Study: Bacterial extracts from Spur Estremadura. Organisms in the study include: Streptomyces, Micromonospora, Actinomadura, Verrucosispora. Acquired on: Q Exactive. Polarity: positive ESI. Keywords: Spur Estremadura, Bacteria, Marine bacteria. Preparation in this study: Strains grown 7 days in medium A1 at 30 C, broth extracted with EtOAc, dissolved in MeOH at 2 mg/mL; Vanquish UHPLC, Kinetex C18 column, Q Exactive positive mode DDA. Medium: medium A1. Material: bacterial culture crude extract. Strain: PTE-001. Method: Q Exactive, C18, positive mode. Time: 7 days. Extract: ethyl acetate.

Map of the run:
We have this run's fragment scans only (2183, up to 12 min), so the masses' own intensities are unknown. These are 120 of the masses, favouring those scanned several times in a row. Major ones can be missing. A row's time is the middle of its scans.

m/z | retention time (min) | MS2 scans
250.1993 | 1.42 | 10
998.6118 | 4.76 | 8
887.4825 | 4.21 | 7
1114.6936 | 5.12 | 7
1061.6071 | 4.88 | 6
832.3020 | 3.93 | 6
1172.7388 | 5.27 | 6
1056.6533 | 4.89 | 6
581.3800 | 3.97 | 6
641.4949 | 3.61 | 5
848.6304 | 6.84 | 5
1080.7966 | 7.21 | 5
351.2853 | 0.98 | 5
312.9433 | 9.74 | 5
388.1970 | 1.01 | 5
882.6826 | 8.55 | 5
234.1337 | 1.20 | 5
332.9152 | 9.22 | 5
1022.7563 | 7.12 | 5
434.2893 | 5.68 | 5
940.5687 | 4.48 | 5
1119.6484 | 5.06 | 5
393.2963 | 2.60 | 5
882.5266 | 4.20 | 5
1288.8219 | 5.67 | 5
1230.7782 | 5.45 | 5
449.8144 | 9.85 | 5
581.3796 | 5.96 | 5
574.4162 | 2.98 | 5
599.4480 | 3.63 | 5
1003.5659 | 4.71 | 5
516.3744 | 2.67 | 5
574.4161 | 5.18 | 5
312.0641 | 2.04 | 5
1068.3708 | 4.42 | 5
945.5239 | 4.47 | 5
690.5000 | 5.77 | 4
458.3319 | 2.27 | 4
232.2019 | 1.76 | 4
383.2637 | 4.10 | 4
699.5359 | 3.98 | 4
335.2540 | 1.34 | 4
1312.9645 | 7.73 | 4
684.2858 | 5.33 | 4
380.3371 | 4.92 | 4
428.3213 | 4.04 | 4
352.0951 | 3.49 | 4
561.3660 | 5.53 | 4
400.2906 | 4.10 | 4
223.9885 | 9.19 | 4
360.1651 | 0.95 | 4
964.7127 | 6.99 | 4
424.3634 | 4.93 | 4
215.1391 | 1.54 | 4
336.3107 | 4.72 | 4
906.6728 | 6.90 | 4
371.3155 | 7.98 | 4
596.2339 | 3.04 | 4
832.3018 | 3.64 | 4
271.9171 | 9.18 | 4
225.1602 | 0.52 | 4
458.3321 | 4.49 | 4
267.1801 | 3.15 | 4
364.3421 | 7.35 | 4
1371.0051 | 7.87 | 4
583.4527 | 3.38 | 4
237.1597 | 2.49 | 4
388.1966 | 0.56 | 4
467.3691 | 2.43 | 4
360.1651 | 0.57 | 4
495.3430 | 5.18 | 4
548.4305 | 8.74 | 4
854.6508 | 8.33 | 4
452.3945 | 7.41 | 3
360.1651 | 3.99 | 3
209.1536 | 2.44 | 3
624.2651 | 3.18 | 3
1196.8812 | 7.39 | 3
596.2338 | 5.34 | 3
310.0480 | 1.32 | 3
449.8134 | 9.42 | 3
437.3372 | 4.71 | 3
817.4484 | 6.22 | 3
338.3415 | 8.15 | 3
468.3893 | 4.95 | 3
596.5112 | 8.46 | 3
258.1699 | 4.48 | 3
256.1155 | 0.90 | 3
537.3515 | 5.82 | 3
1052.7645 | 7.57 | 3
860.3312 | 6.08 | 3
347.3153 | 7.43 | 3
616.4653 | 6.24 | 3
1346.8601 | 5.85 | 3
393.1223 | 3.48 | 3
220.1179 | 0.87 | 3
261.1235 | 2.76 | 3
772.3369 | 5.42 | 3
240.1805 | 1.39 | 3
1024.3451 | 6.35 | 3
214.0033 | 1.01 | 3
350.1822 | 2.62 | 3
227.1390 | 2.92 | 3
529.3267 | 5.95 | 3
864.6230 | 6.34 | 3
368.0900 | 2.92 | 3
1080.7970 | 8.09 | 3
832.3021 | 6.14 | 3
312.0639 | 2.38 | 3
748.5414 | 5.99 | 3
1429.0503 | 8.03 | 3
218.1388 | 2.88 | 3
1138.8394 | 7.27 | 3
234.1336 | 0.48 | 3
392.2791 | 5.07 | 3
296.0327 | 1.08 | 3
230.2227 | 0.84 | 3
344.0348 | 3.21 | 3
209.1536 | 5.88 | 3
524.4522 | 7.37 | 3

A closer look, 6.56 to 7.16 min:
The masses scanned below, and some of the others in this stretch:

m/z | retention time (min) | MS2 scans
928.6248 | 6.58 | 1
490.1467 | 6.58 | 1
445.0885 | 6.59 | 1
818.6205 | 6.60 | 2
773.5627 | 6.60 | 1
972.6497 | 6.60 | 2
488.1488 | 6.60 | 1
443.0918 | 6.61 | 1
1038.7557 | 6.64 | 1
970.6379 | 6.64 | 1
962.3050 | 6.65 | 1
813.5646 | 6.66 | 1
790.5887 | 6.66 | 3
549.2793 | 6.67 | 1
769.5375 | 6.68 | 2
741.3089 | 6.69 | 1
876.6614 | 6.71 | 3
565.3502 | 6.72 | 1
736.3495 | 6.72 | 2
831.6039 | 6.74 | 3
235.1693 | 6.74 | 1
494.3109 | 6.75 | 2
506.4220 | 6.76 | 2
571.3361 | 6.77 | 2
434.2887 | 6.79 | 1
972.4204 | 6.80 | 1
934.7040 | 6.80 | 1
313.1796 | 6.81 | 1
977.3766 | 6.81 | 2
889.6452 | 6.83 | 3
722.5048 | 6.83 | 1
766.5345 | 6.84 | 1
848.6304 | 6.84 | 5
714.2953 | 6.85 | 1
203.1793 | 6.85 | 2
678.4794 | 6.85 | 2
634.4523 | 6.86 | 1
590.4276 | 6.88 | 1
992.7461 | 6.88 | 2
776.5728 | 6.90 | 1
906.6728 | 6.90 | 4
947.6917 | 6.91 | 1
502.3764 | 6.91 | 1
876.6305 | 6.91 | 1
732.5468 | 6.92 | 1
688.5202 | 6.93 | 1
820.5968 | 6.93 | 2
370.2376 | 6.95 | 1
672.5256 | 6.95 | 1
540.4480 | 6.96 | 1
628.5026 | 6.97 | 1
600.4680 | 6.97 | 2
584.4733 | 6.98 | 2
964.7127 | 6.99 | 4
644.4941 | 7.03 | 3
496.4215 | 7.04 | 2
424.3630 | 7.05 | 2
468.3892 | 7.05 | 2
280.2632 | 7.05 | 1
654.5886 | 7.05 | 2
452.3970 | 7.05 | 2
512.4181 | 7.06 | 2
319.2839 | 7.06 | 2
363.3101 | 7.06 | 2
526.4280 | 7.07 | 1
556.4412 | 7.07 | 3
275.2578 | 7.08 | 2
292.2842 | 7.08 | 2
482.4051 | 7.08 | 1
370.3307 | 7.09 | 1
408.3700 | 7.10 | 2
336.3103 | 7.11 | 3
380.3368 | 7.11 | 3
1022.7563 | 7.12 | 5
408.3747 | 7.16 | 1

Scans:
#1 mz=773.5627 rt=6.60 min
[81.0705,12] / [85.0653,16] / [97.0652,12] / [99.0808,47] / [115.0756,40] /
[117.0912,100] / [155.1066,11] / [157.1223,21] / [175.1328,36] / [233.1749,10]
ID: Tentatively CC(O)COC(C)COC(C)COC(C)COC(C)COC(C)COC(C)COC(C)COC(C)COC(C)COC(C)COC(C)COC(C)CO (C39H80O14, [M+H]+).
Annotated peaks: 81.0705 C6H9+; 85.0653 C5H9O+; 97.0652 C6H9O+; 99.0808 C6H11O+; 115.0756 C6H11O2+; 117.0912 C6H13O2+; 155.1066 C9H15O2+; 157.1223 C9H17O2+; 175.1328 C9H19O3+; 233.1749 C12H25O4+
Chance of each structure for C39H80O14 [M+H]+: 0.61 CC(O)COC(C)COC(C)COC(C)COC(C)COC(C)COC(C)COC(C)COC(C)COC(C)COC(C)COC(C)COC(C)CO; 0.39 not listed

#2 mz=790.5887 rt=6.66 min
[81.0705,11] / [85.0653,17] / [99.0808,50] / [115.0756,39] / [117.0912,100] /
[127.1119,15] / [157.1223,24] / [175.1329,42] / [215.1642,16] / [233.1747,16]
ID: Appears at about the same time as scan 1, and the two masses fit one molecule, C39H80O14, as [M+H]+ there and [M+NH4]+ here. So this ion is probably C39H84NO14+.
Annotated peaks: 81.0705 C6H9+; 85.0653 C5H9O+; 99.0808 C6H11O+; 115.0756 C6H11O2+; 117.0912 C6H13O2+; 127.1119 C8H15O+; 157.1223 C9H17O2+; 175.1329 C9H19O3+; 215.1642 C12H23O3+; 233.1747 C12H25O4+
Chance of each structure for C39H80O14 [M+NH4]+: 0.28 CC(O)COC(C)COC(C)COC(C)COC(C)COC(C)COC(C)COC(C)COC(C)COC(C)COC(C)COC(C)COC(C)CO; 0.72 not listed

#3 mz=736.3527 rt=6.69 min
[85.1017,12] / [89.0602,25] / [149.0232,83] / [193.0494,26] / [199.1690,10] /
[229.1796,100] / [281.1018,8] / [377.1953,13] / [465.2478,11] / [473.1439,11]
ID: Likely formula C37H50O14 ([M+NH4]+, ion C37H54NO14+). Another ion of the same compound would help confirm this.
Annotated peaks: 85.1017 C6H13+; 89.0602 C4H9O2+; 149.0232 C8H5O3+; 193.0494 C10H9O4+; 199.1690 C12H23O2+; 229.1796 C13H25O3+; 281.1018 C14H17O6+; 377.1953 C21H29O6+; 465.2478 C25H37O8+; 473.1439 C24H25O10+

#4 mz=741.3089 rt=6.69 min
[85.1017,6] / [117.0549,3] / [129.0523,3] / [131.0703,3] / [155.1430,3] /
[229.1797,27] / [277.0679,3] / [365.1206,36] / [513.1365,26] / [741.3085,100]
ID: Likely formula C37H50O14 ([M+Na]+, ion C37H50NaO14+).
Annotated peaks: 85.1017 C6H13+; 117.0549 C5H9O3+; 129.0523 C4H10NaO3+; 131.0703 C6H11O3+; 155.1430 C10H19O+; 229.1797 C13H25O3+; 277.0679 C12H14NaO6+; 365.1206 C16H22NaO8+; 513.1365 C24H26NaO11+; 741.3085 C37H50NaO14+ (precursor)

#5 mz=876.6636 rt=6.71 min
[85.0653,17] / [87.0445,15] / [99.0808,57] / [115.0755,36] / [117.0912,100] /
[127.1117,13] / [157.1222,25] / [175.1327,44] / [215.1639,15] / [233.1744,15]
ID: Likely formula C44H90O15 ([M+NH4]+, ion C44H94NO15+).
Annotated peaks: 85.0653 C5H9O+; 87.0445 C4H7O2+; 99.0808 C6H11O+; 115.0755 C6H11O2+; 117.0912 C6H13O2+; 127.1117 C8H15O+; 157.1222 C9H17O2+; 175.1327 C9H19O3+; 215.1639 C12H23O3+; 233.1744 C12H25O4+

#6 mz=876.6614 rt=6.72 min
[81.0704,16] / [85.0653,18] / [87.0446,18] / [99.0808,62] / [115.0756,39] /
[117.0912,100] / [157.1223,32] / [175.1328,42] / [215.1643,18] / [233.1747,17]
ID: Likely formula C44H90O15 ([M+NH4]+, ion C44H94NO15+).
Annotated peaks: 81.0704 C6H9+; 85.0653 C5H9O+; 87.0446 C4H7O2+; 99.0808 C6H11O+; 115.0756 C6H11O2+; 117.0912 C6H13O2+; 157.1223 C9H17O2+; 175.1328 C9H19O3+; 215.1643 C12H23O3+; 233.1747 C12H25O4+

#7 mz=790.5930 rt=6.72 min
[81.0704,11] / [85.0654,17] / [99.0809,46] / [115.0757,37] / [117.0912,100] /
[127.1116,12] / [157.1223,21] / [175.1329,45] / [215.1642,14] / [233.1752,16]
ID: Elutes with scan 1, and the two masses fit one molecule, C39H80O14, as [M+H]+ there and [M+NH4]+ here. From this scan alone: Low-mass fragments fit 157.1223 C9H17O2+, 127.1116 C8H15O+, 117.0912 C6H13O2+, 115.0757 C6H11O2+, 99.0809 C6H11O+.

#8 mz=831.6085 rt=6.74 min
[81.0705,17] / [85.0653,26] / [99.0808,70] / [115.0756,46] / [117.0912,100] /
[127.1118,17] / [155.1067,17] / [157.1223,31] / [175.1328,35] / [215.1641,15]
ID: Low-mass fragments fit 157.1223 C9H17O2+, 155.1067 C9H15O2+, 127.1118 C8H15O+, 117.0912 C6H13O2+, 115.0756 C6H11O2+, 99.0808 C6H11O+, 85.0653 C5H9O+.

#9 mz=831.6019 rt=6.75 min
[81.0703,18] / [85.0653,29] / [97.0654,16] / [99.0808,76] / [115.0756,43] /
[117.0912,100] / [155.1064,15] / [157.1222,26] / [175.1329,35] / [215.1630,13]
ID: Tentatively CC(O)COC(C)COC(C)COC(C)COC(C)COC(C)COC(C)COC(C)COC(C)COC(C)COC(C)COC(C)COC(C)COC(C)CO (C42H86O15, [M+H]+).
Annotated peaks: 81.0703 C6H9+; 85.0653 C5H9O+; 97.0654 C6H9O+; 99.0808 C6H11O+; 115.0756 C6H11O2+; 117.0912 C6H13O2+; 155.1064 C9H15O2+; 157.1222 C9H17O2+; 175.1329 C9H19O3+
Chance of each structure for C42H86O15 [M+H]+: 0.70 CC(O)COC(C)COC(C)COC(C)COC(C)COC(C)COC(C)COC(C)COC(C)COC(C)COC(C)COC(C)COC(C)COC(C)CO; 0.03 OCCCOCCCOCCCOCCCOCCCOCCCOCCCOCCCOCCCOCCCOCCCOCCCOCCCOCCCO; 0.27 not listed

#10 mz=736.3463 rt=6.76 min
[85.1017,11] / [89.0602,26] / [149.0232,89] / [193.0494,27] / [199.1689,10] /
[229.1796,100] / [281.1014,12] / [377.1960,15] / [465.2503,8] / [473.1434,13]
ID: Low-mass fragments fit 89.0602 C4H9O2+, 85.1017 C6H13+. Possible markers: 89.0602 (polyethylene glycol unit).

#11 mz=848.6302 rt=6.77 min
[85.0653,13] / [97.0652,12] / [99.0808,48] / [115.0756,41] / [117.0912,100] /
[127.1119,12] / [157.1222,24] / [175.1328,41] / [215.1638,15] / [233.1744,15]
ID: Tentatively CC(O)COC(C)COC(C)COC(C)COC(C)COC(C)COC(C)COC(C)COC(C)COC(C)COC(C)COC(C)COC(C)COC(C)CO (C42H86O15, [M+NH4]+). Class: Organooxygen compounds.
Annotated peaks: 85.0653 C5H9O+; 97.0652 C6H9O+; 99.0808 C6H11O+; 115.0756 C6H11O2+; 117.0912 C6H13O2+; 127.1119 C8H15O+; 157.1222 C9H17O2+; 175.1328 C9H19O3+; 215.1638 C12H23O3+; 233.1744 C12H25O4+
Chance of each structure for C42H86O15 [M+NH4]+: 0.54 CC(O)COC(C)COC(C)COC(C)COC(C)COC(C)COC(C)COC(C)COC(C)COC(C)COC(C)COC(C)COC(C)COC(C)CO; 0.08 OCCCOCCCOCCCOCCCOCCCOCCCOCCCOCCCOCCCOCCCOCCCOCCCOCCCOCCCO; 0.38 not listed

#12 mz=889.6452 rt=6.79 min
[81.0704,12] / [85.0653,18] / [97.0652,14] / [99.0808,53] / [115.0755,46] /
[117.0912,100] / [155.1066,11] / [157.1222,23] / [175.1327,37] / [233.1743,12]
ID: The ion is C45H93O16+.
Annotated peaks: 81.0704 C6H9+; 85.0653 C5H9O+; 97.0652 C6H9O+; 99.0808 C6H11O+; 115.0755 C6H11O2+; 117.0912 C6H13O2+; 155.1066 C9H15O2+; 157.1222 C9H17O2+; 175.1327 C9H19O3+; 233.1743 C12H25O4+

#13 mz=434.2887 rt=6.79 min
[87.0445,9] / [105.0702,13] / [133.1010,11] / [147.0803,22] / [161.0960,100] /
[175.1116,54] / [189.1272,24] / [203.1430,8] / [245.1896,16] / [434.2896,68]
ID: Low-mass fragments fit 133.1010 C10H13+, 105.0702 C8H9+, 87.0445 C4H7O2+. Ranked ion formulas (unconfirmed): C25H40NO5+, score 0.47. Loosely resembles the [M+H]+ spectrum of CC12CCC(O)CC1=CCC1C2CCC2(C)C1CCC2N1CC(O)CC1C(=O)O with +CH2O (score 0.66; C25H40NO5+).

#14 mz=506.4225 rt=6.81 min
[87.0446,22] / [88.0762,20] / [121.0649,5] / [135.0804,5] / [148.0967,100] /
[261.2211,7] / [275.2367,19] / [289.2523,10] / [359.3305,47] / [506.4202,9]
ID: Ranked ion formulas (unconfirmed): C28H60NO4S+, score 0.61. Assuming C28H60NO4S+: assigned product ions: 359.3305 C25H43O+, 275.2367 C19H31O+, 261.2211 C18H29O+, 148.0967 C6H14NO3+, 135.0804 C9H11O+, 121.0649 C8H9O+, 88.0762 C4H10NO+, 87.0446 C4H7O2+.

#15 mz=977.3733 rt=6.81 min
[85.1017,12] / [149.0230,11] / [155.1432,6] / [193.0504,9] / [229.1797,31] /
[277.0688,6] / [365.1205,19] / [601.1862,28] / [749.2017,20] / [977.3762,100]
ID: Tentative composition C49H62NaO19+. Another ion of the same compound would help confirm this.
Annotated peaks: 85.1017 C6H13+; 149.0230 C8H5O3+; 155.1432 C10H19O+; 193.0504 C10H9O4+; 229.1797 C13H25O3+; 277.0688 C12H14NaO6+; 365.1205 C16H22NaO8+; 977.3762 C49H62NaO19+ (precursor)

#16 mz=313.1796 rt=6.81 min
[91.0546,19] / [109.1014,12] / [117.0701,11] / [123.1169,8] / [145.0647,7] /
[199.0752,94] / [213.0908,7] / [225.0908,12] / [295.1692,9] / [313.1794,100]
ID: The ion is C20H25O3+.
Annotated peaks: 91.0546 C7H7+; 109.1014 C8H13+; 117.0701 C9H9+; 123.1169 C9H15+; 145.0647 C10H9O+; 199.0752 C13H11O2+; 213.0908 C14H13O2+; 225.0908 C15H13O2+ (loss of C5H12O); 295.1692 C20H23O2+ (loss of H2O); 313.1794 C20H25O3+ (precursor)

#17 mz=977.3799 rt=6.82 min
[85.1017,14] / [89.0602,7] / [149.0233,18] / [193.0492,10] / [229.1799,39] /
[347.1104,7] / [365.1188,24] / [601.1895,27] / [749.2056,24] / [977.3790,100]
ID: Tentative composition C49H62NaO19+. Another ion of the same compound would help confirm this.
Annotated peaks: 85.1017 C6H13+; 89.0602 C4H9O2+; 149.0233 C8H5O3+; 193.0492 C10H9O4+; 229.1799 C13H25O3+; 347.1104 C16H20NaO7+; 601.1895 C28H34NaO13+; 977.3790 C49H62NaO19+ (precursor)

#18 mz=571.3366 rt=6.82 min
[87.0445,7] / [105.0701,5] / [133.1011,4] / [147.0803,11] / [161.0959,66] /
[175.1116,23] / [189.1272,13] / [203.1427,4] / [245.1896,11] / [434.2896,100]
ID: Low-mass fragments fit 87.0445 C4H7O2+. Ranked ion formulas (unconfirmed): C32H47N2O7+, score 0.20.

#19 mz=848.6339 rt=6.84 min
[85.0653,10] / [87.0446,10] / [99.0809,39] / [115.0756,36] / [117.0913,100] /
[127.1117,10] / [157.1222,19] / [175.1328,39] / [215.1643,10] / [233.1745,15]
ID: Tentatively CC(O)COC(C)COC(C)COC(C)COC(C)COC(C)COC(C)COC(C)COC(C)COC(C)COC(C)COC(C)COC(C)COC(C)CO (C42H86O15, [M+NH4]+). Class: Organooxygen compounds.
Annotated peaks: 85.0653 C5H9O+; 87.0446 C4H7O2+; 99.0809 C6H11O+; 115.0756 C6H11O2+; 117.0913 C6H13O2+; 127.1117 C8H15O+; 157.1222 C9H17O2+; 175.1328 C9H19O3+; 215.1643 C12H23O3+; 233.1745 C12H25O4+
Chance of each structure for C42H86O15 [M+NH4]+: 0.54 CC(O)COC(C)COC(C)COC(C)COC(C)COC(C)COC(C)COC(C)COC(C)COC(C)COC(C)COC(C)COC(C)COC(C)CO; 0.08 OCCCOCCCOCCCOCCCOCCCOCCCOCCCOCCCOCCCOCCCOCCCOCCCOCCCOCCCO; 0.38 not listed

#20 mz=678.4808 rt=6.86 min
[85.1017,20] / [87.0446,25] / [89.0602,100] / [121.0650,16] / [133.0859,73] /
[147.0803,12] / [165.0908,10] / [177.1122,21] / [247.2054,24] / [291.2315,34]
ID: [M+NH4]+ of C35H64O11; a weak lead is CCCCCCCCCc1ccc(OCCOCCOCCOCCOCCOCCOCCOCCOCCOCCO)cc1 or something close to it.
Annotated peaks: 85.1017 C6H13+; 87.0446 C4H7O2+; 89.0602 C4H9O2+; 121.0650 C8H9O+; 133.0859 C6H13O3+; 147.0803 C10H11O+; 165.0908 C10H13O2+; 177.1122 C8H17O4+; 247.2054 C17H27O+; 291.2315 C19H31O2+
Chance of each structure for C35H64O11 [M+NH4]+: 0.18 CCCCCCCCCc1ccc(OCCOCCOCCOCCOCCOCCOCCOCCOCCOCCO)cc1; 0.14 CCCCCCC(C)(C)c1ccc(OCCOCCOCCOCCOCCOCCOCCOCCOCCOCCO)cc1; 0.06 CC(C)CC(C)CC(C)c1ccc(OCCOCCOCCOCCOCCOCCOCCOCCOCCOCCO)cc1; 0.62 not listed

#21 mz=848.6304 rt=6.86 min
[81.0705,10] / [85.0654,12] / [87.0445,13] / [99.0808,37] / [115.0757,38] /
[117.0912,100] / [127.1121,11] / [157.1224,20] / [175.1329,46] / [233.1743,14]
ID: Tentatively CC(O)COC(C)COC(C)COC(C)COC(C)COC(C)COC(C)COC(C)COC(C)COC(C)COC(C)COC(C)COC(C)COC(C)CO (C42H86O15, [M+NH4]+).
Annotated peaks: 81.0705 C6H9+; 85.0654 C5H9O+; 87.0445 C4H7O2+; 99.0808 C6H11O+; 115.0757 C6H11O2+; 117.0912 C6H13O2+; 127.1121 C8H15O+; 157.1224 C9H17O2+; 175.1329 C9H19O3+; 233.1743 C12H25O4+
Chance of each structure for C42H86O15 [M+NH4]+: 0.53 CC(O)COC(C)COC(C)COC(C)COC(C)COC(C)COC(C)COC(C)COC(C)COC(C)COC(C)COC(C)COC(C)COC(C)CO; 0.08 OCCCOCCCOCCCOCCCOCCCOCCCOCCCOCCCOCCCOCCCOCCCOCCCOCCCOCCCO; 0.39 not listed

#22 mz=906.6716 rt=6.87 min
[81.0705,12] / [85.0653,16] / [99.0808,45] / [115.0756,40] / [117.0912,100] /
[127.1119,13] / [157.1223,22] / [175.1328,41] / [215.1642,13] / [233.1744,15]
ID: Likely formula C45H92O16 ([M+NH4]+, ion C45H96NO16+). Class: Organooxygen compounds.
Annotated peaks: 81.0705 C6H9+; 85.0653 C5H9O+; 99.0808 C6H11O+; 115.0756 C6H11O2+; 117.0912 C6H13O2+; 127.1119 C8H15O+; 157.1223 C9H17O2+; 175.1328 C9H19O3+; 215.1642 C12H23O3+; 233.1744 C12H25O4+
Chance of each structure for C45H92O16 [M+NH4]+: 0.47 CC(O)COC(C)COC(C)COC(C)COC(C)COC(C)COC(C)COC(C)COC(C)COC(C)COC(C)COC(C)COC(C)COC(C)COC(C)CO; 0.03 OCCCOCCCOCCCOCCCOCCCOCCCOCCCOCCCOCCCOCCCOCCCOCCCOCCCOCCCOCCCO (in silico); 0.50 not listed

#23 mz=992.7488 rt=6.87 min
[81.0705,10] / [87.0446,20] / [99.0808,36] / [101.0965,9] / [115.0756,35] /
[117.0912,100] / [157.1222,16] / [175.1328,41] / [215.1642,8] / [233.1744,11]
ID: Tentative composition C50H106NO17+.
Annotated peaks: 81.0705 C6H9+; 87.0446 C4H7O2+; 99.0808 C6H11O+; 101.0965 C6H13O+; 115.0756 C6H11O2+; 117.0912 C6H13O2+; 157.1222 C9H17O2+; 175.1328 C9H19O3+; 215.1642 C12H23O3+; 233.1744 C12H25O4+

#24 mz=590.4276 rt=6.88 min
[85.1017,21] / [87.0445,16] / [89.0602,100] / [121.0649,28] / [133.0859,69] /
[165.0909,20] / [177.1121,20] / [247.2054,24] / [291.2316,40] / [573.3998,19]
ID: The ion is C31H60NO9+.
Annotated peaks: 85.1017 C6H13+; 87.0445 C4H7O2+; 121.0649 C8H9O+; 165.0909 C10H13O2+; 247.2054 C17H27O+; 291.2316 C19H31O2+; 573.3998 C31H57O9+ (loss of NH3)

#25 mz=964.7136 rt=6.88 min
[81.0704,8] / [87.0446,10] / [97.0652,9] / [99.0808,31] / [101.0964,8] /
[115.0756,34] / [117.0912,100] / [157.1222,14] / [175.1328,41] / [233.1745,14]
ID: [M+NH4]+ of C48H98O17, probably CC(O)COC(C)COC(C)COC(C)COC(C)COC(C)COC(C)COC(C)COC(C)COC(C)COC(C)COC(C)COC(C)COC(C)COC(C)COC(C)CO. Class: Organooxygen compounds.
Annotated peaks: 81.0704 C6H9+; 87.0446 C4H7O2+; 97.0652 C6H9O+; 99.0808 C6H11O+; 101.0964 C6H13O+; 115.0756 C6H11O2+; 117.0912 C6H13O2+; 157.1222 C9H17O2+; 175.1328 C9H19O3+; 233.1745 C12H25O4+
Chance of each structure for C48H98O17 [M+NH4]+: 0.71 CC(O)COC(C)COC(C)COC(C)COC(C)COC(C)COC(C)COC(C)COC(C)COC(C)COC(C)COC(C)COC(C)COC(C)COC(C)COC(C)CO; 0.09 OCCCOCCCOCCCOCCCOCCCOCCCOCCCOCCCOCCCOCCCOCCCOCCCOCCCOCCCOCCCOCCCO; 0.20 not listed

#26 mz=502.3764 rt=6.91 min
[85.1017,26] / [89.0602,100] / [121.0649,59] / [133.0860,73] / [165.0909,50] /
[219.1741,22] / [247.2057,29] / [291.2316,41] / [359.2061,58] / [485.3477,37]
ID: Low-mass fragments fit 133.0860 C6H13O3+, 121.0649 C8H9O+, 89.0602 C4H9O2+, 85.1017 C6H13+. Possible markers: 133.0860 (polyethylene glycol unit), 89.0602 (polyethylene glycol unit).

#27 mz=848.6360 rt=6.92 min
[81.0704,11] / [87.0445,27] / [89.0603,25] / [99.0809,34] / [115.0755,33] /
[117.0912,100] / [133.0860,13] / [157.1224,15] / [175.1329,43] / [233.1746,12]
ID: Low-mass fragments fit 157.1224 C9H17O2+, 133.0860 C6H13O3+, 117.0912 C6H13O2+, 115.0755 C6H11O2+, 99.0809 C6H11O+, 87.0445 C4H7O2+, 81.0704 C6H9+.

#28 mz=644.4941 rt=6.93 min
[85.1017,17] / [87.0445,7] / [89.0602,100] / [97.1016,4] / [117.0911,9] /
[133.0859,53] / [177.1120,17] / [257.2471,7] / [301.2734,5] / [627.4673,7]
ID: [M+NH4]+ of C32H66O11; a weak lead is CCCCCCCCCCCCOCCOCCOCCOCCOCCOCCOCCOCCOCCOCCO or something close to it.
Annotated peaks: 85.1017 C6H13+; 87.0445 C4H7O2+; 89.0602 C4H9O2+; 97.1016 C7H13+; 117.0911 C6H13O2+; 133.0859 C6H13O3+; 177.1120 C8H17O4+; 257.2471 C16H33O2+; 301.2734 C18H37O3+; 627.4673 C32H67O11+ (loss of NH3)

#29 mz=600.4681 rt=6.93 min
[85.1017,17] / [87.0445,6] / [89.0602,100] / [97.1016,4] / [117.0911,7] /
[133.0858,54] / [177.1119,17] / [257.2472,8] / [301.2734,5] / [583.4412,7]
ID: [M+NH4]+ of C30H62O10; a weak lead is CCCCCCCCCCOCC(C)OCC(C)OCCOCCOCCOCCOCCOCCOCCO or something close to it.
Annotated peaks: 85.1017 C6H13+; 87.0445 C4H7O2+; 89.0602 C4H9O2+; 117.0911 C6H13O2+; 133.0858 C6H13O3+; 177.1119 C8H17O4+; 257.2472 C16H33O2+; 301.2734 C18H37O3+; 583.4412 C30H63O10+ (loss of NH3)

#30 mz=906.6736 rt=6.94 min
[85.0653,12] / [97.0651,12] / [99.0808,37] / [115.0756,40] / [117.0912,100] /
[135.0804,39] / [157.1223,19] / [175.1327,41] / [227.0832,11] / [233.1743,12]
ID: Likely formula C45H92O16 ([M+NH4]+, ion C45H96NO16+). Class: Organooxygen compounds.
Annotated peaks: 85.0653 C5H9O+; 97.0651 C6H9O+; 99.0808 C6H11O+; 115.0756 C6H11O2+; 117.0912 C6H13O2+; 135.0804 C9H11O+; 157.1223 C9H17O2+; 175.1327 C9H19O3+; 233.1743 C12H25O4+
Chance of each structure for C45H92O16 [M+NH4]+: 0.47 CC(O)COC(C)COC(C)COC(C)COC(C)COC(C)COC(C)COC(C)COC(C)COC(C)COC(C)COC(C)COC(C)COC(C)COC(C)CO; 0.03 OCCCOCCCOCCCOCCCOCCCOCCCOCCCOCCCOCCCOCCCOCCCOCCCOCCCOCCCOCCCO (in silico); 0.50 not listed

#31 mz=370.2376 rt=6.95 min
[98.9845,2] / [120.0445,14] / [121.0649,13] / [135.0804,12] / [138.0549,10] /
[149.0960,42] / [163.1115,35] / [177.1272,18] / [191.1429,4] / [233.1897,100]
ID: Likely formula C23H31NO3 ([M+H]+, ion C23H32NO3+). Class: Benzene and substituted derivatives.
Annotated peaks: 120.0445 C7H6NO+; 121.0649 C8H9O+; 135.0804 C9H11O+; 138.0549 C7H8NO2+; 149.0960 C10H13O+; 163.1115 C11H15O+; 177.1272 C12H17O+; 233.1897 C16H25O+

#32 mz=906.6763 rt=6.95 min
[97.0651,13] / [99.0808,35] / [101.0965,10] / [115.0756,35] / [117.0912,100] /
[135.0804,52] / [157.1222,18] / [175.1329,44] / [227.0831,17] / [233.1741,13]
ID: Likely formula C45H92O16 ([M+NH4]+, ion C45H96NO16+).
Annotated peaks: 97.0651 C6H9O+; 99.0808 C6H11O+; 101.0965 C6H13O+; 115.0756 C6H11O2+; 117.0912 C6H13O2+; 135.0804 C9H11O+; 157.1222 C9H17O2+; 175.1329 C9H19O3+; 233.1741 C12H25O4+
Chance of each structure for C45H92O16 [M+NH4]+: 0.47 CC(O)COC(C)COC(C)COC(C)COC(C)COC(C)COC(C)COC(C)COC(C)COC(C)COC(C)COC(C)COC(C)COC(C)COC(C)CO; 0.03 OCCCOCCCOCCCOCCCOCCCOCCCOCCCOCCCOCCCOCCCOCCCOCCCOCCCOCCCOCCCO (in silico); 0.50 not listed

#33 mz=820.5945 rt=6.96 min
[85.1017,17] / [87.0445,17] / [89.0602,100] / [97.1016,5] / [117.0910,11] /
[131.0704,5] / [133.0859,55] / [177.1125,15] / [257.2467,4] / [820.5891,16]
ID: Low-mass fragments fit 133.0859 C6H13O3+, 131.0704 C6H11O3+, 117.0910 C6H13O2+, 97.1016 C7H13+, 89.0602 C4H9O2+, 87.0445 C4H7O2+. Possible markers: 133.0859 (polyethylene glycol unit), 89.0602 (polyethylene glycol unit).

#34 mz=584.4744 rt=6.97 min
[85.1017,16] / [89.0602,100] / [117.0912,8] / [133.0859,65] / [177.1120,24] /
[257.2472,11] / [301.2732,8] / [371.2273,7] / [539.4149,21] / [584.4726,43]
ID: [M+NH4]+ of C30H62O9; a weak lead is CCCCCCCCCCCCCCOCCOCCOCCOCCOCCOCCOCCOCCO or something close to it. Class: Organooxygen compounds.
Annotated peaks: 85.1017 C6H13+; 89.0602 C4H9O2+; 117.0912 C6H13O2+; 133.0859 C6H13O3+; 177.1120 C8H17O4+; 257.2472 C16H33O2+; 301.2732 C18H37O3+; 371.2273 C16H35O9+; 539.4149 C28H59O9+ (loss of C2H7N); 584.4726 C30H66NO9+ (precursor)

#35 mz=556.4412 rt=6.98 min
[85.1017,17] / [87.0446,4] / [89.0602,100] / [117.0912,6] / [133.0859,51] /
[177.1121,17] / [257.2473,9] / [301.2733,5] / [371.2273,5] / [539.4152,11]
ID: [M+NH4]+ of C28H58O9; a weak lead is Octaethylene glycol monododecyl ether, CCCCCCCCCCCCOCCOCCOCCOCCOCCOCCOCCOCCO or something close to it.
Annotated peaks: 85.1017 C6H13+; 87.0446 C4H7O2+; 89.0602 C4H9O2+; 117.0912 C6H13O2+; 133.0859 C6H13O3+; 177.1121 C8H17O4+; 257.2473 C16H33O2+; 301.2733 C18H37O3+; 371.2273 C16H35O9+; 539.4152 C28H59O9+ (loss of NH3)

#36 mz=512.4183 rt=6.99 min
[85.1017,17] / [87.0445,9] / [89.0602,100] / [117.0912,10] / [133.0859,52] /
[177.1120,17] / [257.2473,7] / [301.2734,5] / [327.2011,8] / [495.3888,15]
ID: Low-mass fragments fit 133.0859 C6H13O3+, 117.0912 C6H13O2+, 89.0602 C4H9O2+, 87.0445 C4H7O2+, 85.1017 C6H13+. Possible markers: 133.0859 (polyethylene glycol unit), 89.0602 (polyethylene glycol unit).

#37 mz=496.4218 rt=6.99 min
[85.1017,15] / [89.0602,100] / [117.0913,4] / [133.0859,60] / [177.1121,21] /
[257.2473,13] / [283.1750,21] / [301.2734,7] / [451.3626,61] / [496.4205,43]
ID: [M+NH4]+ of C26H54O7; a weak lead is 3,6,9,12,15,18-Hexaoxadotriacontan-1-ol, CCCCCCCCCCCCCCOCCOCCOCCOCCOCCOCCO or something close to it. Class: Organooxygen compounds.
Annotated peaks: 85.1017 C6H13+; 117.0913 C6H13O2+; 257.2473 C16H33O2+; 283.1750 C12H27O7+; 451.3626 C24H51O7+ (loss of C2H7N); 496.4205 C26H58NO7+ (precursor)

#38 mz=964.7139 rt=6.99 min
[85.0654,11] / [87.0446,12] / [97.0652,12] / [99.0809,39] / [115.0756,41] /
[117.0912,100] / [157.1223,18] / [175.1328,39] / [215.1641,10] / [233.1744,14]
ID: [M+NH4]+ of C48H98O17, probably CC(O)COC(C)COC(C)COC(C)COC(C)COC(C)COC(C)COC(C)COC(C)COC(C)COC(C)COC(C)COC(C)COC(C)COC(C)COC(C)CO.
Annotated peaks: 85.0654 C5H9O+; 87.0446 C4H7O2+; 97.0652 C6H9O+; 99.0809 C6H11O+; 115.0756 C6H11O2+; 117.0912 C6H13O2+; 157.1223 C9H17O2+; 175.1328 C9H19O3+; 215.1641 C12H23O3+; 233.1744 C12H25O4+
Chance of each structure for C48H98O17 [M+NH4]+: 0.71 CC(O)COC(C)COC(C)COC(C)COC(C)COC(C)COC(C)COC(C)COC(C)COC(C)COC(C)COC(C)COC(C)COC(C)COC(C)COC(C)CO; 0.09 OCCCOCCCOCCCOCCCOCCCOCCCOCCCOCCCOCCCOCCCOCCCOCCCOCCCOCCCOCCCOCCCO; 0.20 not listed

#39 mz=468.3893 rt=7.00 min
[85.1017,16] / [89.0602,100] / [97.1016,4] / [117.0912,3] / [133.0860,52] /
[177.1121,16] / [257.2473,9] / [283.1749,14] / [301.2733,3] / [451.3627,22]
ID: Likely formula C24H50O7 ([M+NH4]+, ion C24H54NO7+).
Annotated peaks: 85.1017 C6H13+; 97.1016 C7H13+; 257.2473 C16H33O2+; 283.1749 C12H27O7+; 451.3627 C24H51O7+ (loss of NH3)
Chance of each structure for C24H50O7 [M+NH4]+: 0.38 Hexaethylene glycol monododecyl ether, CCCCCCCCCCCCOCCOCCOCCOCCOCCOCCO; 0.05 CCCCCCCCCCC(C)OCCOCCOCCOCCOCCOCCO (in silico); 0.57 not listed

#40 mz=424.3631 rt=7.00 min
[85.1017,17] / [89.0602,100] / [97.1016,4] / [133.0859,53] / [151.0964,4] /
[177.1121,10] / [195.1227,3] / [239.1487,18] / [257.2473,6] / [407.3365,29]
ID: [M+NH4]+ of C22H46O6; a weak lead is Laureth-5, CCCCCCCCCCCCOCCOCCOCCOCCOCCO or something close to it.
Annotated peaks: 85.1017 C6H13+; 239.1487 C10H23O6+; 407.3365 C22H47O6+ (loss of NH3)

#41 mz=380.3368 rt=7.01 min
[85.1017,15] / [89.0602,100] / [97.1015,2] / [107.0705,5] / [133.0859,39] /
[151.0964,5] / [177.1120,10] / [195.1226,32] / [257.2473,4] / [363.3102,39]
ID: Likely 3,6,9,12-Tetraoxatetracosan-1-ol, CCCCCCCCCCCCOCCOCCOCCOCCO or a close isomer (C20H42O5, [M+NH4]+).
Annotated peaks: 85.1017 C6H13+; 107.0705 C4H11O3+; 151.0964 C6H15O4+; 195.1226 C8H19O5+; 363.3102 C20H43O5+ (loss of NH3)

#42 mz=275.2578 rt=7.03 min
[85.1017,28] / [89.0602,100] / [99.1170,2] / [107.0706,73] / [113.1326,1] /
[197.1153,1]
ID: The ion is C16H35O3+.
Annotated peaks: 85.1017 C6H13+; 107.0706 C4H11O3+

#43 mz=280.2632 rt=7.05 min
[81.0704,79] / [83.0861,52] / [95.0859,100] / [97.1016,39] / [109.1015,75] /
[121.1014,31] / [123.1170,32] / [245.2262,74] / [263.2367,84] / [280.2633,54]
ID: Likely the lipid FA 18:2 amide (C18H33NO, [M+H]+).
Annotated peaks: 81.0704 C6H9+; 83.0861 C6H11+; 95.0859 C7H11+; 97.1016 C7H13+; 109.1015 C8H13+; 121.1014 C9H13+; 123.1170 C9H15+; 245.2262 C18H29+ (loss of H2O + NH3); 263.2367 C18H31O+ (loss of NH3); 280.2633 C18H34NO+ (precursor)

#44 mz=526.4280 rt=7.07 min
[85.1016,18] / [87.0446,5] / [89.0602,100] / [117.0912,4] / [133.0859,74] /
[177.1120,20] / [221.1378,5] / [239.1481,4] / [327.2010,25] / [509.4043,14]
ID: Low-mass fragments fit 133.0859 C6H13O3+, 89.0602 C4H9O2+, 85.1016 C6H13+. Possible markers: 133.0859 (polyethylene glycol unit), 89.0602 (polyethylene glycol unit).

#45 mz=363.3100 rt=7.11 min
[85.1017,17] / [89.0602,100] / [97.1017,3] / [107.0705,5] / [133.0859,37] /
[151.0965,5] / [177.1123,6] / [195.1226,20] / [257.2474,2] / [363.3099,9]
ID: Elutes with scan 41, and together they fit one molecule, C20H42O5, as [M+NH4]+ there and [M+H]+ here. That would make the ion C20H43O5+.
Annotated peaks: 85.1017 C6H13+; 107.0705 C4H11O3+; 151.0965 C6H15O4+; 195.1226 C8H19O5+; 363.3099 C20H43O5+ (precursor)

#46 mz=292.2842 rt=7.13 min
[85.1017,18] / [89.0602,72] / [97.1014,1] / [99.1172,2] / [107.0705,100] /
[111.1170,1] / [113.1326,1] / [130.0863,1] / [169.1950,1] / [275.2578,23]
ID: [M+NH4]+ of C16H34O3; a weak lead is 2-(2-dodecoxyethoxy)ethanol, CCCCCCCCCCCCOCCOCCO or something close to it.
Annotated peaks: 85.1017 C6H13+; 107.0705 C4H11O3+; 275.2578 C16H35O3+ (loss of NH3)

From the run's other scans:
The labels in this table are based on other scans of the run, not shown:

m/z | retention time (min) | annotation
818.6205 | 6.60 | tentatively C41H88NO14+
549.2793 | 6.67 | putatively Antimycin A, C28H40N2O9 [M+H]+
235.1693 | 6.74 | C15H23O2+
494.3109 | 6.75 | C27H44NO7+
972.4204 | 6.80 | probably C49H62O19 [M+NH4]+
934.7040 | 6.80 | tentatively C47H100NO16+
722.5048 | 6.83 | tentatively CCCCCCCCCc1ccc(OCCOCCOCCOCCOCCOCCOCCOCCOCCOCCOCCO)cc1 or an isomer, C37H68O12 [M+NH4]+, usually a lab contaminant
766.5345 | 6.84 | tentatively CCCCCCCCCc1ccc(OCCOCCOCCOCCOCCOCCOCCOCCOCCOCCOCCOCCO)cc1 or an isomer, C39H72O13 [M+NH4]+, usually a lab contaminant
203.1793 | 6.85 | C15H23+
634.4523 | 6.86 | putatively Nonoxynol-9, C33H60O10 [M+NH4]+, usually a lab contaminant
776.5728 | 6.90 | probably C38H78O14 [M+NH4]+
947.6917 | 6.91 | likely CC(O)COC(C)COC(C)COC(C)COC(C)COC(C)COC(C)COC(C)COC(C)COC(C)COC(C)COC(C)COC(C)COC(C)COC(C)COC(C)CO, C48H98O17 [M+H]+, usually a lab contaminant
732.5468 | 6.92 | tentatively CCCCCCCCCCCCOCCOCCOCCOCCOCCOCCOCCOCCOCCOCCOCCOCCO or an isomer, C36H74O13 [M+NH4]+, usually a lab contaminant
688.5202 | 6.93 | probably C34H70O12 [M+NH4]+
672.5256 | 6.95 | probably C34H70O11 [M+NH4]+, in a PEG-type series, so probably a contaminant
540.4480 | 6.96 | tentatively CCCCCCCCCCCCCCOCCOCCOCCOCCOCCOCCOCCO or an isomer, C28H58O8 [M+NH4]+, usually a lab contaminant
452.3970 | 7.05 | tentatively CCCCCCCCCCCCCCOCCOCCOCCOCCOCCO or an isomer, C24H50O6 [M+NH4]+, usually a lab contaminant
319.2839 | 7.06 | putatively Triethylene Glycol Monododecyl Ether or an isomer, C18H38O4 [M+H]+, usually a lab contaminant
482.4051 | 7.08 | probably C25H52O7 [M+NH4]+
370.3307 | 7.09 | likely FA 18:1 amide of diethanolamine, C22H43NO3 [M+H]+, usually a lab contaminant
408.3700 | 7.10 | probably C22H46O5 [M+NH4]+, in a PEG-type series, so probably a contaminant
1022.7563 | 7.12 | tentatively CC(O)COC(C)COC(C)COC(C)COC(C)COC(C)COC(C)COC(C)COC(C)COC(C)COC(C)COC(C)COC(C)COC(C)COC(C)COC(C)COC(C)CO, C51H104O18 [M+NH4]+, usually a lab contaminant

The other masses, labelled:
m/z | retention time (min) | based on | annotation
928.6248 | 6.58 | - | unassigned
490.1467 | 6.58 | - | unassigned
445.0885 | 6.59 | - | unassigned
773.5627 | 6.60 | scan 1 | tentatively CC(O)COC(C)COC(C)COC(C)COC(C)COC(C)COC(C)COC(C)COC(C)COC(C)COC(C)COC(C)COC(C)CO, C39H80O14 [M+H]+, usually a lab contaminant
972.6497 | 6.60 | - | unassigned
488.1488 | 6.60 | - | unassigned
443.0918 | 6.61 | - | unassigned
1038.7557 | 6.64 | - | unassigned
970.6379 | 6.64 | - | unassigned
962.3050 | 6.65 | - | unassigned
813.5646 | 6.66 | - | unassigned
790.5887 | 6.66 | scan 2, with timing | probably [M+NH4]+ of the molecule that gives 773.5627 (C39H80O14), usually a lab contaminant
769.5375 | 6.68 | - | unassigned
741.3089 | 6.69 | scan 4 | probably C37H50O14 [M+Na]+
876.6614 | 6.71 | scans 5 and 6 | probably C44H90O15 [M+NH4]+
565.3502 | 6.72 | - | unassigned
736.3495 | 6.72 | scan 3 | probably C37H50O14 [M+NH4]+
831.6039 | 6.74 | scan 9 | tentatively CC(O)COC(C)COC(C)COC(C)COC(C)COC(C)COC(C)COC(C)COC(C)COC(C)COC(C)COC(C)COC(C)COC(C)CO, C42H86O15 [M+H]+, usually a lab contaminant
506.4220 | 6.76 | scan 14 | unassigned
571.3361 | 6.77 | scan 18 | unassigned
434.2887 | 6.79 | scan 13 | unassigned
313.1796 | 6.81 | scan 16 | C20H25O3+
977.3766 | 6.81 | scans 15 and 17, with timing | probably [M+Na]+ of the molecule that gives 972.4204 (C49H62O19)
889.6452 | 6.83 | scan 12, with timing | probably [M+H]+ of the molecule that gives 906.6728 (C45H92O16)
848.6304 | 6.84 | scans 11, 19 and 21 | tentatively CC(O)COC(C)COC(C)COC(C)COC(C)COC(C)COC(C)COC(C)COC(C)COC(C)COC(C)COC(C)COC(C)COC(C)CO, C42H86O15 [M+NH4]+, usually a lab contaminant
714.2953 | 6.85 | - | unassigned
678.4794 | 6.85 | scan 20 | tentatively CCCCCCCCCc1ccc(OCCOCCOCCOCCOCCOCCOCCOCCOCCOCCO)cc1 or an isomer, C35H64O11 [M+NH4]+, usually a lab contaminant
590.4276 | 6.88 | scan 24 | C31H60NO9+
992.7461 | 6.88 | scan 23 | tentatively C50H106NO17+
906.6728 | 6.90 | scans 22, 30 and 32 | probably C45H92O16 [M+NH4]+
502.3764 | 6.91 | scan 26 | unassigned
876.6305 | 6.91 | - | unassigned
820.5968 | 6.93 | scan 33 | unassigned
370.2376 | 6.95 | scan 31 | probably C23H31NO3 [M+H]+
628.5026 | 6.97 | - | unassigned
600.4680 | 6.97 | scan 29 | tentatively CCCCCCCCCCOCC(C)OCC(C)OCCOCCOCCOCCOCCOCCOCCO or an isomer, C30H62O10 [M+NH4]+, usually a lab contaminant
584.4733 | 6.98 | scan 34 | tentatively CCCCCCCCCCCCCCOCCOCCOCCOCCOCCOCCOCCOCCO or an isomer, C30H62O9 [M+NH4]+, usually a lab contaminant
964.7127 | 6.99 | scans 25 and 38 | likely CC(O)COC(C)COC(C)COC(C)COC(C)COC(C)COC(C)COC(C)COC(C)COC(C)COC(C)COC(C)COC(C)COC(C)COC(C)COC(C)CO, C48H98O17 [M+NH4]+, usually a lab contaminant
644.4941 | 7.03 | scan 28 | tentatively CCCCCCCCCCCCOCCOCCOCCOCCOCCOCCOCCOCCOCCOCCO or an isomer, C32H66O11 [M+NH4]+, usually a lab contaminant
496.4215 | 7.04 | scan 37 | tentatively 3,6,9,12,15,18-Hexaoxadotriacontan-1-ol or an isomer, C26H54O7 [M+NH4]+, usually a lab contaminant
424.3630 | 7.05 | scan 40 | tentatively Laureth-5 or an isomer, C22H46O6 [M+NH4]+, usually a lab contaminant
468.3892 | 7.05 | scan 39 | probably C24H50O7 [M+NH4]+, in a PEG-type series, so probably a contaminant
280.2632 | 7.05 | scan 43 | likely FA 18:2 amide, C18H33NO [M+H]+
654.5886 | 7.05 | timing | probably [2M+NH4]+ of the molecule that gives 319.2839 (putatively Triethylene Glycol Monododecyl Ether or an isomer), usually a lab contaminant
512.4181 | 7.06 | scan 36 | unassigned
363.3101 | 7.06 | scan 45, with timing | probably [M+H]+ of the molecule that gives 380.3368 (likely 3,6,9,12-Tetraoxatetracosan-1-ol or an isomer), usually a lab contaminant
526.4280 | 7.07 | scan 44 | unassigned
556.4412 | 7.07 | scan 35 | tentatively Octaethylene glycol monododecyl ether or an isomer, C28H58O9 [M+NH4]+, usually a lab contaminant
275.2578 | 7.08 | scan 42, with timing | probably [M+H]+ of the molecule that gives 292.2842 (tentatively 2-(2-dodecoxyethoxy)ethanol or an isomer), usually a lab contaminant
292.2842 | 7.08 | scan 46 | tentatively 2-(2-dodecoxyethoxy)ethanol or an isomer, C16H34O3 [M+NH4]+, usually a lab contaminant
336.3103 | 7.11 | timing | probably [M+NH4]+ of the molecule that gives 319.2839 (putatively Triethylene Glycol Monododecyl Ether or an isomer), usually a lab contaminant
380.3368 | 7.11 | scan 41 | likely 3,6,9,12-Tetraoxatetracosan-1-ol or an isomer, C20H42O5 [M+NH4]+, usually a lab contaminant
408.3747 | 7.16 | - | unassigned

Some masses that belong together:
- At 6.60 min, 2 masses probably come from one molecule, tentatively CC(O)COC(C)COC(C)COC(C)COC(C)COC(C)COC(C)COC(C)COC(C)COC(C)COC(C)COC(C)COC(C)CO (C39H80O14), usually a lab contaminant: 773.5627 [M+H]+ and 790.5887 [M+NH4]+.
- At 6.80 min, 2 masses probably come from one molecule, C49H62O19: 972.4204 [M+NH4]+ and 977.3766 [M+Na]+.
- At 6.90 min, 2 masses probably come from one molecule, C45H92O16: 906.6728 [M+NH4]+ and 889.6452 [M+H]+.
- At 7.06 min, 3 masses probably come from one molecule, putatively Triethylene Glycol Monododecyl Ether or an isomer (C18H38O4), usually a lab contaminant: 319.2839 [M+H]+, 336.3103 [M+NH4]+ and 654.5886 [2M+NH4]+.
- At 7.08 min, 2 masses probably come from one molecule, tentatively 2-(2-dodecoxyethoxy)ethanol or an isomer (C16H34O3), usually a lab contaminant: 292.2842 [M+NH4]+ and 275.2578 [M+H]+.
- At 7.11 min, 2 masses probably come from one molecule, likely 3,6,9,12-Tetraoxatetracosan-1-ol or an isomer (C20H42O5), usually a lab contaminant: 380.3368 [M+NH4]+ and 363.3101 [M+H]+.